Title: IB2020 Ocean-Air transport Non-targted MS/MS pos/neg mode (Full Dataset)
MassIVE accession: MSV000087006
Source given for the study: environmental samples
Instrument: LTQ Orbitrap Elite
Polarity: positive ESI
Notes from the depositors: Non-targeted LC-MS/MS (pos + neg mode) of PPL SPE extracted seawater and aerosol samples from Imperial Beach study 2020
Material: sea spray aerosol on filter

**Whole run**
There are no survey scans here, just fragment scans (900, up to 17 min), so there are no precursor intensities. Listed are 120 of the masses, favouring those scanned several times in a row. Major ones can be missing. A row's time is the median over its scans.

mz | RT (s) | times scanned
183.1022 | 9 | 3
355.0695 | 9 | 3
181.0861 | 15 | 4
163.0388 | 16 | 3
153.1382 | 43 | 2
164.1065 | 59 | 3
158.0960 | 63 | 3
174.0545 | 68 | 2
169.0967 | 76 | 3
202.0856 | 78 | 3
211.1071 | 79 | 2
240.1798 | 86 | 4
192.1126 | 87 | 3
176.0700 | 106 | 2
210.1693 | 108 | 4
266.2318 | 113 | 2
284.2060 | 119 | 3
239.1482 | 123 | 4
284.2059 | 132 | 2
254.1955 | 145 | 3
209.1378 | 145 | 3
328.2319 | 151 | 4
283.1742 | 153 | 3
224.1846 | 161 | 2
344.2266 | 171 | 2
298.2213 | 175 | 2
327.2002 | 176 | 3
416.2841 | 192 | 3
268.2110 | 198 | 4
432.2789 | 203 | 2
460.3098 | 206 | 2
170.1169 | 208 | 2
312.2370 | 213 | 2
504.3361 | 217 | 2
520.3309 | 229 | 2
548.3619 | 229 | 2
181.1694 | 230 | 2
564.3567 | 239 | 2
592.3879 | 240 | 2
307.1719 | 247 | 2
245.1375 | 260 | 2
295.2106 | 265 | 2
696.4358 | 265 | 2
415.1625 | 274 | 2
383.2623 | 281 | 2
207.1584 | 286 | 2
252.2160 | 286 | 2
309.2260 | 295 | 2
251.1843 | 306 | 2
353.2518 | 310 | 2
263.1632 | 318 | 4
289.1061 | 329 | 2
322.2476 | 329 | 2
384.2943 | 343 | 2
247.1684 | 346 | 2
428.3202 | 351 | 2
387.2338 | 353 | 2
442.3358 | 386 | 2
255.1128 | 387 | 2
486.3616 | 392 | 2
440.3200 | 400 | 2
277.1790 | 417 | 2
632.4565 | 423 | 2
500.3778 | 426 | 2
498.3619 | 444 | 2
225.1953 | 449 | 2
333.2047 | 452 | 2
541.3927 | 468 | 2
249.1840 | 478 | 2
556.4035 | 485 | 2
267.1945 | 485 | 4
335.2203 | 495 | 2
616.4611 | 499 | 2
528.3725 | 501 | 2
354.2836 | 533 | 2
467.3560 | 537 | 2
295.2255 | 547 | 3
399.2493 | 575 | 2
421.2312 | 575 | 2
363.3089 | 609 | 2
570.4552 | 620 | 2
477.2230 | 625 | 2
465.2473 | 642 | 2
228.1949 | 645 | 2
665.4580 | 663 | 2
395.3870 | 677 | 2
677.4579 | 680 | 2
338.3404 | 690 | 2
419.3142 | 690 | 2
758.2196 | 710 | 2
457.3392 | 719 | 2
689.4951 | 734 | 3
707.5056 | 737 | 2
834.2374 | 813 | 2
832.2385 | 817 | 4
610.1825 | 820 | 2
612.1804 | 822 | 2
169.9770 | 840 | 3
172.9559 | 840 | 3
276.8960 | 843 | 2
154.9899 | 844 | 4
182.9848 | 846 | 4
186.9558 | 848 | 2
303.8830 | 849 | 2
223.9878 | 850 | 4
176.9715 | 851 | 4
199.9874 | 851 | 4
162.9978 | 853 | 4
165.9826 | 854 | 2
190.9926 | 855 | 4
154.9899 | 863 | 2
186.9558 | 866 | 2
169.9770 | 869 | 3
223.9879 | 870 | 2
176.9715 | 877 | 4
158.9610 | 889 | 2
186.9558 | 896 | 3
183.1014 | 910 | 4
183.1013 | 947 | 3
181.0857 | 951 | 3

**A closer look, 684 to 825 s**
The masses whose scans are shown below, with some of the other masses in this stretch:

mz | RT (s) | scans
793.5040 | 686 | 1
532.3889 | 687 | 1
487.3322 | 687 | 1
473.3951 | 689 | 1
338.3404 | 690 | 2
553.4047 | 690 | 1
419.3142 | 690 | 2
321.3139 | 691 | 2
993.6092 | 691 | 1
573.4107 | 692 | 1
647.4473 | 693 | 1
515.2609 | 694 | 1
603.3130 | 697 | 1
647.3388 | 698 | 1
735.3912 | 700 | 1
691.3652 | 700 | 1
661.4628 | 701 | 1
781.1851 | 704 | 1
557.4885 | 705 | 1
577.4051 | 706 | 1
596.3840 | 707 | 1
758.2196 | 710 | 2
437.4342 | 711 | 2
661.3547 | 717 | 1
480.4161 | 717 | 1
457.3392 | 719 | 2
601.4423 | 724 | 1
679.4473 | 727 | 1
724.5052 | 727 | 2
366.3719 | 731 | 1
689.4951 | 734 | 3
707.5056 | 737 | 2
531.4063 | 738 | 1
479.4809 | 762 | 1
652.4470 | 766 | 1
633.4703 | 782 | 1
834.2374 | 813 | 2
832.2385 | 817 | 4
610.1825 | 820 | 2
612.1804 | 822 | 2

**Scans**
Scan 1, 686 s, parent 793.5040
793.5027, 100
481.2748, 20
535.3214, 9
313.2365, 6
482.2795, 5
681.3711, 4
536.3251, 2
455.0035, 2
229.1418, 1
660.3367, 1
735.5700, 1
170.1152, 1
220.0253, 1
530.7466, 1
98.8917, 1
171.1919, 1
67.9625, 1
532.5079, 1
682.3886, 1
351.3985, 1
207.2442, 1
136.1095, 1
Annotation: Tentative composition C42H74NaO12+.
Chance of each structure for C42H74O12 [M+Na]+: CCCCC(CC)COC(=O)CCCCC(=O)OCC(C)COC(=O)CCCCC(=O)OCC(C)COC(=O)CCCCC(=O)OCC(CC)CCCC (in silico) (0.11); something else (0.89)
Peak assignments: 229.1418 C12H21O4+; 313.2365 C18H33O4+; 481.2748 C24H42NaO8+; 535.3214 C28H48NaO8+; 793.5027 C42H74NaO12+ (precursor)

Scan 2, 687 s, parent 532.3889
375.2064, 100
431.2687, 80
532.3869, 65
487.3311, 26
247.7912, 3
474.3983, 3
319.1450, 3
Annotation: Mass differences fit C2H7N to 487.3311. Candidate ion formulas, none certain: C32H55NO3P+ 0.21. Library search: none.

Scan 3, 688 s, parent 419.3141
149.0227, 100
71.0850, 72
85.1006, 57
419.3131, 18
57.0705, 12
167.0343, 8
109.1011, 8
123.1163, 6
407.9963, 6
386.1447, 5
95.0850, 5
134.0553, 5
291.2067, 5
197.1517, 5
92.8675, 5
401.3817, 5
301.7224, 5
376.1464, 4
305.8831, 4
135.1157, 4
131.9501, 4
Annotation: Candidate ion formulas, none certain: C26H43O4+ 0.83. If right, neutral C26H42O4, [M+H]+. If C26H43O4+: assigned ions: 149.0227 C8H5O3+, 135.1157 C10H15+, 123.1163 C9H15+, 109.1011 C8H13+, 95.0850 C7H11+, 85.1006 C6H13+, 71.0850 C5H11+, 57.0705 C4H9+. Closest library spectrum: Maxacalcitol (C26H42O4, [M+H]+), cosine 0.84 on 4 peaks; too weak to name it.

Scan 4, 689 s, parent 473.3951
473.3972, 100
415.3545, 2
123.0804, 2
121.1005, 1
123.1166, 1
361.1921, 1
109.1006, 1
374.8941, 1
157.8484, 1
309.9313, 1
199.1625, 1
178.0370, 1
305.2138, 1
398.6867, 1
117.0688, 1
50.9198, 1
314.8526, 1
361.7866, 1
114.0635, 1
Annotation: Tentative composition C29H54NaO3+. Another ion of the same compound would help confirm this.

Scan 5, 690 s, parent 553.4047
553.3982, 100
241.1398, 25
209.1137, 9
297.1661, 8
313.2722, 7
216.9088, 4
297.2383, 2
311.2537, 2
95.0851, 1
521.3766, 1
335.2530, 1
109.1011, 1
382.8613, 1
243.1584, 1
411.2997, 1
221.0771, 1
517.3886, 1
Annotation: By mass alone: 95.0851 C7H11+. Candidate ion formulas, none certain: C30H58NaO7+ 0.11. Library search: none.

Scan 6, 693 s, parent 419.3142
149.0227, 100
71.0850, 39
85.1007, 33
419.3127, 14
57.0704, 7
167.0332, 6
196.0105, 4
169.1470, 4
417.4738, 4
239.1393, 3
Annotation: Candidate ion formulas, none certain: C26H43O4+ 0.64. If right, neutral C26H42O4, [M+H]+. If C26H43O4+: fragment formulas: 167.0332 C8H7O4+, 149.0227 C8H5O3+, 85.1007 C6H13+, 71.0850 C5H11+, 57.0704 C4H9+. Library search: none.

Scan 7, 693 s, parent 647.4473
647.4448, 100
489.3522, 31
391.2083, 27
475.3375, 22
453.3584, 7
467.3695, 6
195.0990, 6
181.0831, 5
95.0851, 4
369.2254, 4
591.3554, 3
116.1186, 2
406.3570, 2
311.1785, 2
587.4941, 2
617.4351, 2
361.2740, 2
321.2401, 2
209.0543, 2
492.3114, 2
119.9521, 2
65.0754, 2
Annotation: Tentative composition C36H64NaO8+.
Peak assignments: 95.0851 C7H11+; 181.0831 C8H14NaO3+; 195.0990 C9H16NaO3+; 311.1785 C24H23+; 321.2401 C20H33O3+; 369.2254 C20H33O6+; 391.2083 C20H32NaO6+; 475.3375 C27H48NaO5+; 489.3522 C28H50NaO5+; 617.4351 C35H62NaO7+ (loss of CH2O); 647.4448 C36H64NaO8+ (precursor)

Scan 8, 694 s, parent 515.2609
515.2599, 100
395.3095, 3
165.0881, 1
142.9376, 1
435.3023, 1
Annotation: Tentative composition C27H40NaO8+. Another ion of the same compound would help confirm this.

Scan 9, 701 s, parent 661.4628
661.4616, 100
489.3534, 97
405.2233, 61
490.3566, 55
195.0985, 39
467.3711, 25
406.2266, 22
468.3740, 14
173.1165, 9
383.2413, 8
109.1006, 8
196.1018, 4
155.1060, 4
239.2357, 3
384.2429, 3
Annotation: Tentative composition C37H66NaO8+.
Peak assignments: 109.1006 C8H13+; 173.1165 C9H17O3+; 195.0985 C9H16NaO3+; 383.2413 C21H35O6+; 405.2233 C21H34NaO6+; 467.3711 C28H51O5+; 489.3534 C28H50NaO5+; 661.4616 C37H66NaO8+ (precursor)

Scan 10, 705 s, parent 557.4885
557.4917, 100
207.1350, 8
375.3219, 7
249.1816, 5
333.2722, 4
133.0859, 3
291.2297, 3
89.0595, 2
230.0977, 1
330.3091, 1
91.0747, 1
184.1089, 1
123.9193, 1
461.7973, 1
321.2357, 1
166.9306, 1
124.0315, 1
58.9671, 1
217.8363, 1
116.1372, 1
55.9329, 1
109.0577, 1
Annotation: By mass alone: 133.0859 C6H13O3+, 91.0747 C4H11O2+, 89.0595 C4H9O2+. No formula scored well. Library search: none.

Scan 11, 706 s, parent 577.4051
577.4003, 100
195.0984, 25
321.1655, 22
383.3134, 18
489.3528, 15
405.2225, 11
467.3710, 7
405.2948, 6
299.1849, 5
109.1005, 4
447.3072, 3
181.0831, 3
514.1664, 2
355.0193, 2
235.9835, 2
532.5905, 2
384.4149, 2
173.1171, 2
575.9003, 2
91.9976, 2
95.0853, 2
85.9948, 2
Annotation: By mass alone: 173.1171 C9H17O3+, 109.1005 C8H13+, 95.0853 C7H11+. Candidate ion formulas, none certain: C32H58NaO7+ 0.24. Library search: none.

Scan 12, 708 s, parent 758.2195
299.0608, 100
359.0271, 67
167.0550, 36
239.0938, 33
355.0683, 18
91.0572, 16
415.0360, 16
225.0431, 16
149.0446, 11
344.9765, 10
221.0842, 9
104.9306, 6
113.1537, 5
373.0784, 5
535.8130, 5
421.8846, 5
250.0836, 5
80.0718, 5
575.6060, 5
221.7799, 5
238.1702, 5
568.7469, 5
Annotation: Reads as siloxane background ion.

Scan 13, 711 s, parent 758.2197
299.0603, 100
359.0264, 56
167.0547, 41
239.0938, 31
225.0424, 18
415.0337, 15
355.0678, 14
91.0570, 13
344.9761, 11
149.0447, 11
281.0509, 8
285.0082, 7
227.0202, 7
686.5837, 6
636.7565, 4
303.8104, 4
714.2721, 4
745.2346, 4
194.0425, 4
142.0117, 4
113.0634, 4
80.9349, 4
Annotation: Reads as siloxane background ion.

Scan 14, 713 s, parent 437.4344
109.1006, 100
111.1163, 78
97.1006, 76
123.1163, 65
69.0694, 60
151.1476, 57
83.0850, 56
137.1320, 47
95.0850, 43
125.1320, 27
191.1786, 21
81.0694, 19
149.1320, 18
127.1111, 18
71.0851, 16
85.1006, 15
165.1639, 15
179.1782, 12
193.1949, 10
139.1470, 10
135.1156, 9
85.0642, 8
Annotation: Ion C29H57O2+, likely [M+H]+ of C29H56O2; structure open.
Peak assignments: 69.0694 C5H9+; 71.0851 C5H11+; 81.0694 C6H9+; 83.0850 C6H11+; 85.0642 C5H9O+; 85.1006 C6H13+; 95.0850 C7H11+; 97.1006 C7H13+; 109.1006 C8H13+; 111.1163 C8H15+; 123.1163 C9H15+; 125.1320 C9H17+; 127.1111 C8H15O+; 135.1156 C10H15+; 137.1320 C10H17+; 139.1470 C10H19+; 149.1320 C11H17+; 151.1476 C11H19+; 165.1639 C12H21+; 179.1782 C13H23+; 191.1786 C14H23+; 193.1949 C14H25+

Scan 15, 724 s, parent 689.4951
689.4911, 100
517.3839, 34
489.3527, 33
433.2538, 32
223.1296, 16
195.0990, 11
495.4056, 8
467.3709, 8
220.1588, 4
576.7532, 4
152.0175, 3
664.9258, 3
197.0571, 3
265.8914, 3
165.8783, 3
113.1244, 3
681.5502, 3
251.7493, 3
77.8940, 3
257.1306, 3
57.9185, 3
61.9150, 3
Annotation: Tentative composition C39H70NaO8+.
Peak assignments: 195.0990 C9H16NaO3+; 223.1296 C11H20NaO3+; 257.1306 C20H17+; 433.2538 C23H38NaO6+; 467.3709 C28H51O5+; 489.3527 C28H50NaO5+; 517.3839 C30H54NaO5+; 689.4911 C39H70NaO8+ (precursor)

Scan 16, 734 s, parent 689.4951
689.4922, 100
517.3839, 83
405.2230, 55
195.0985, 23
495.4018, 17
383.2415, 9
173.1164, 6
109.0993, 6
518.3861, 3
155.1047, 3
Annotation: Tentative composition C39H70NaO8+.
Peak assignments: 173.1164 C9H17O3+; 195.0985 C9H16NaO3+; 383.2415 C21H35O6+; 405.2230 C21H34NaO6+; 517.3839 C30H54NaO5+; 689.4922 C39H70NaO8+ (precursor)

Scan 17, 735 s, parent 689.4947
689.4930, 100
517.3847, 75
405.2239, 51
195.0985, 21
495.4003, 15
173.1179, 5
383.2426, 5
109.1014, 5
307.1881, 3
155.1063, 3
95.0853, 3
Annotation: Tentative composition C39H70NaO8+.
Peak assignments: 109.1014 C8H13+; 195.0985 C9H16NaO3+; 307.1881 C18H27O4+; 405.2239 C21H34NaO6+; 495.4003 C28H56NaO5+; 517.3847 C30H54NaO5+; 689.4930 C39H70NaO8+ (precursor)

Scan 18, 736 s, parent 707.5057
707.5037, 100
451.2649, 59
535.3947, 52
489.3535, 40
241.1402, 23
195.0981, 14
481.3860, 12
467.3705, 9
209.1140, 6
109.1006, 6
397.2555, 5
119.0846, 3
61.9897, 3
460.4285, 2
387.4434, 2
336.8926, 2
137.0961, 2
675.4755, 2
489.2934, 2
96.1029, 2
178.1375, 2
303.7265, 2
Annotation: Ion C39H72NaO9+, likely [M+Na]+ of C39H72O9; structure open. Likely class: Glycerolipids.
Peak assignments: 109.1006 C8H13+; 119.0846 C9H11+; 195.0981 C9H16NaO3+; 209.1140 C10H18NaO3+; 241.1402 C11H22NaO4+; 451.2649 C23H40NaO7+; 467.3705 C28H51O5+; 489.3535 C28H50NaO5+; 535.3947 C30H56NaO6+; 707.5037 C39H72NaO9+ (precursor)

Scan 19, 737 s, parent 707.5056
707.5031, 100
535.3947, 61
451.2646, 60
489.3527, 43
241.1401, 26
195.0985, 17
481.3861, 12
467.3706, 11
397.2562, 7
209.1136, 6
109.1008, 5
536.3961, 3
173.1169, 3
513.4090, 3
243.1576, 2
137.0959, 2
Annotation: Ion C39H72NaO9+, likely [M+Na]+ of C39H72O9; structure open. Likely class: Glycerolipids.
Peak assignments: 109.1008 C8H13+; 173.1169 C9H17O3+; 195.0985 C9H16NaO3+; 209.1136 C10H18NaO3+; 241.1401 C11H22NaO4+; 397.2562 C22H37O6+; 451.2646 C23H40NaO7+; 467.3706 C28H51O5+; 481.3861 C29H53O5+; 489.3527 C28H50NaO5+; 513.4090 C28H58NaO6+; 535.3947 C30H56NaO6+; 707.5031 C39H72NaO9+ (precursor)

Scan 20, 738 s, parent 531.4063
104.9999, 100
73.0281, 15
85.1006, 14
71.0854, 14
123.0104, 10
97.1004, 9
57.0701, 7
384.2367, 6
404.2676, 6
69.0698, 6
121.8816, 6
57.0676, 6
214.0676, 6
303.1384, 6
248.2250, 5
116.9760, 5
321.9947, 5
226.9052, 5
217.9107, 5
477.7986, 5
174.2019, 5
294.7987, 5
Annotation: Ion C30H59O5S+, likely [M+H]+ of C30H58O5S; structure open. Likely class: Carboxylic acids and derivatives.
Peak assignments: 57.0701 C4H9+; 69.0698 C5H9+; 71.0854 C5H11+; 73.0281 C3H5O2+; 85.1006 C6H13+; 97.1004 C7H13+; 104.9999 C3H5O2S+; 123.0104 C3H7O3S+

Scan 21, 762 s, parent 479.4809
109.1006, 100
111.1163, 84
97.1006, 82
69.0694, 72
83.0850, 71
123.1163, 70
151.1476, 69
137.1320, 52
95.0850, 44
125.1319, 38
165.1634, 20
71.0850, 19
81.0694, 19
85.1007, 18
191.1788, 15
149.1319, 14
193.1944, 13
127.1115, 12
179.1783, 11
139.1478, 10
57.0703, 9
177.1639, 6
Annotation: Tentative composition C32H63O2+.
Peak assignments: 57.0703 C4H9+; 69.0694 C5H9+; 71.0850 C5H11+; 81.0694 C6H9+; 83.0850 C6H11+; 85.1007 C6H13+; 95.0850 C7H11+; 97.1006 C7H13+; 109.1006 C8H13+; 111.1163 C8H15+; 123.1163 C9H15+; 125.1319 C9H17+; 127.1115 C8H15O+; 137.1320 C10H17+; 139.1478 C10H19+; 149.1319 C11H17+; 151.1476 C11H19+; 165.1634 C12H21+; 177.1639 C13H21+; 179.1783 C13H23+; 191.1788 C14H23+; 193.1944 C14H25+

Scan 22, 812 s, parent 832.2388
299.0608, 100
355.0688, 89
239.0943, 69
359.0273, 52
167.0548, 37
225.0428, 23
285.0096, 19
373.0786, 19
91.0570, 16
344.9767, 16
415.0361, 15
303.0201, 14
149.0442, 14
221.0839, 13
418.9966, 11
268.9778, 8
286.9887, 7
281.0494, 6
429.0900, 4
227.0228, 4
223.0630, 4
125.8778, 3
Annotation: Reads as siloxane background ion.

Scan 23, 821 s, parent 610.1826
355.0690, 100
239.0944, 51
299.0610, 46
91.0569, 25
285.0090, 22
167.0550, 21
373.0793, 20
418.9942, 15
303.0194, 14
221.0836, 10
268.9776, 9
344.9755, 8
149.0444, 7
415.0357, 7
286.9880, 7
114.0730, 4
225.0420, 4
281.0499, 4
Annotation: Reads as siloxane background ion.

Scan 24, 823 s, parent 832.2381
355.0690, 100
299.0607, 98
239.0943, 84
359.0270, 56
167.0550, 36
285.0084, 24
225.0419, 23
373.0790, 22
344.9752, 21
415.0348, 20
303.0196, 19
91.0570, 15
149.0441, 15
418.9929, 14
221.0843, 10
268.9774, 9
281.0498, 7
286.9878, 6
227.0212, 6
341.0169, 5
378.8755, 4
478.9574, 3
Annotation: Reads as siloxane background ion.

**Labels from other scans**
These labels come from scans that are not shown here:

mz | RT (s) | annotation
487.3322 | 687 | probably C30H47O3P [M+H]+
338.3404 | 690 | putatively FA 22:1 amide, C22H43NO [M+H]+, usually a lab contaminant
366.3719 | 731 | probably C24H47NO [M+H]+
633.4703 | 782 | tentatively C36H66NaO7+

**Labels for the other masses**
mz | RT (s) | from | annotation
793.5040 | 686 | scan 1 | tentatively C42H74NaO12+
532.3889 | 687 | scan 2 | unlabelled
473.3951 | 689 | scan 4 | tentatively C29H54NaO3+
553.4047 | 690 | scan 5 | unlabelled
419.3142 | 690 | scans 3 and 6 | unlabelled
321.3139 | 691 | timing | probably [M+H-NH3]+ of the molecule that gives 338.3404 (putatively FA 22:1 amide), usually a lab contaminant
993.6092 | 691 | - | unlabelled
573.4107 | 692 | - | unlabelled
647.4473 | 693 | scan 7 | tentatively C36H64NaO8+
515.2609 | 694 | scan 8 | tentatively C27H40NaO8+
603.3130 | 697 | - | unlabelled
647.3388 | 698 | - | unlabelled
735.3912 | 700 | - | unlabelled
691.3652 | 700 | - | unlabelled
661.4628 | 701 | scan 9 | tentatively C37H66NaO8+
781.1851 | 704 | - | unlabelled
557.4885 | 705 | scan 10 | unlabelled
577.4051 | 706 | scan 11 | unlabelled
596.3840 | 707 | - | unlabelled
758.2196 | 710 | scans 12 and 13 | probably a siloxane background ion
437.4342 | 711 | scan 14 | probably C29H56O2 [M+H]+
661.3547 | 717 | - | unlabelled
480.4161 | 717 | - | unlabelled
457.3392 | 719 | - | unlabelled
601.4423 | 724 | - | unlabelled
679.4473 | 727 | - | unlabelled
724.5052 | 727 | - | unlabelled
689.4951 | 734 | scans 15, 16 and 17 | tentatively C39H70NaO8+
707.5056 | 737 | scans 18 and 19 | probably C39H72O9 [M+Na]+
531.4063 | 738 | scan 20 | probably C30H58O5S [M+H]+
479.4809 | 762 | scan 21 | tentatively C32H63O2+
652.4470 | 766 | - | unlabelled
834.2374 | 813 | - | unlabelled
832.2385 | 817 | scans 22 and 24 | probably a siloxane background ion
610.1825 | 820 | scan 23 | probably a siloxane background ion
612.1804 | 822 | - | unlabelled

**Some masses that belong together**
- At 690 s, 2 masses probably come from one molecule, putatively FA 22:1 amide (C22H43NO), usually a lab contaminant: 338.3404 [M+H]+ and 321.3139 [M+H-NH3]+.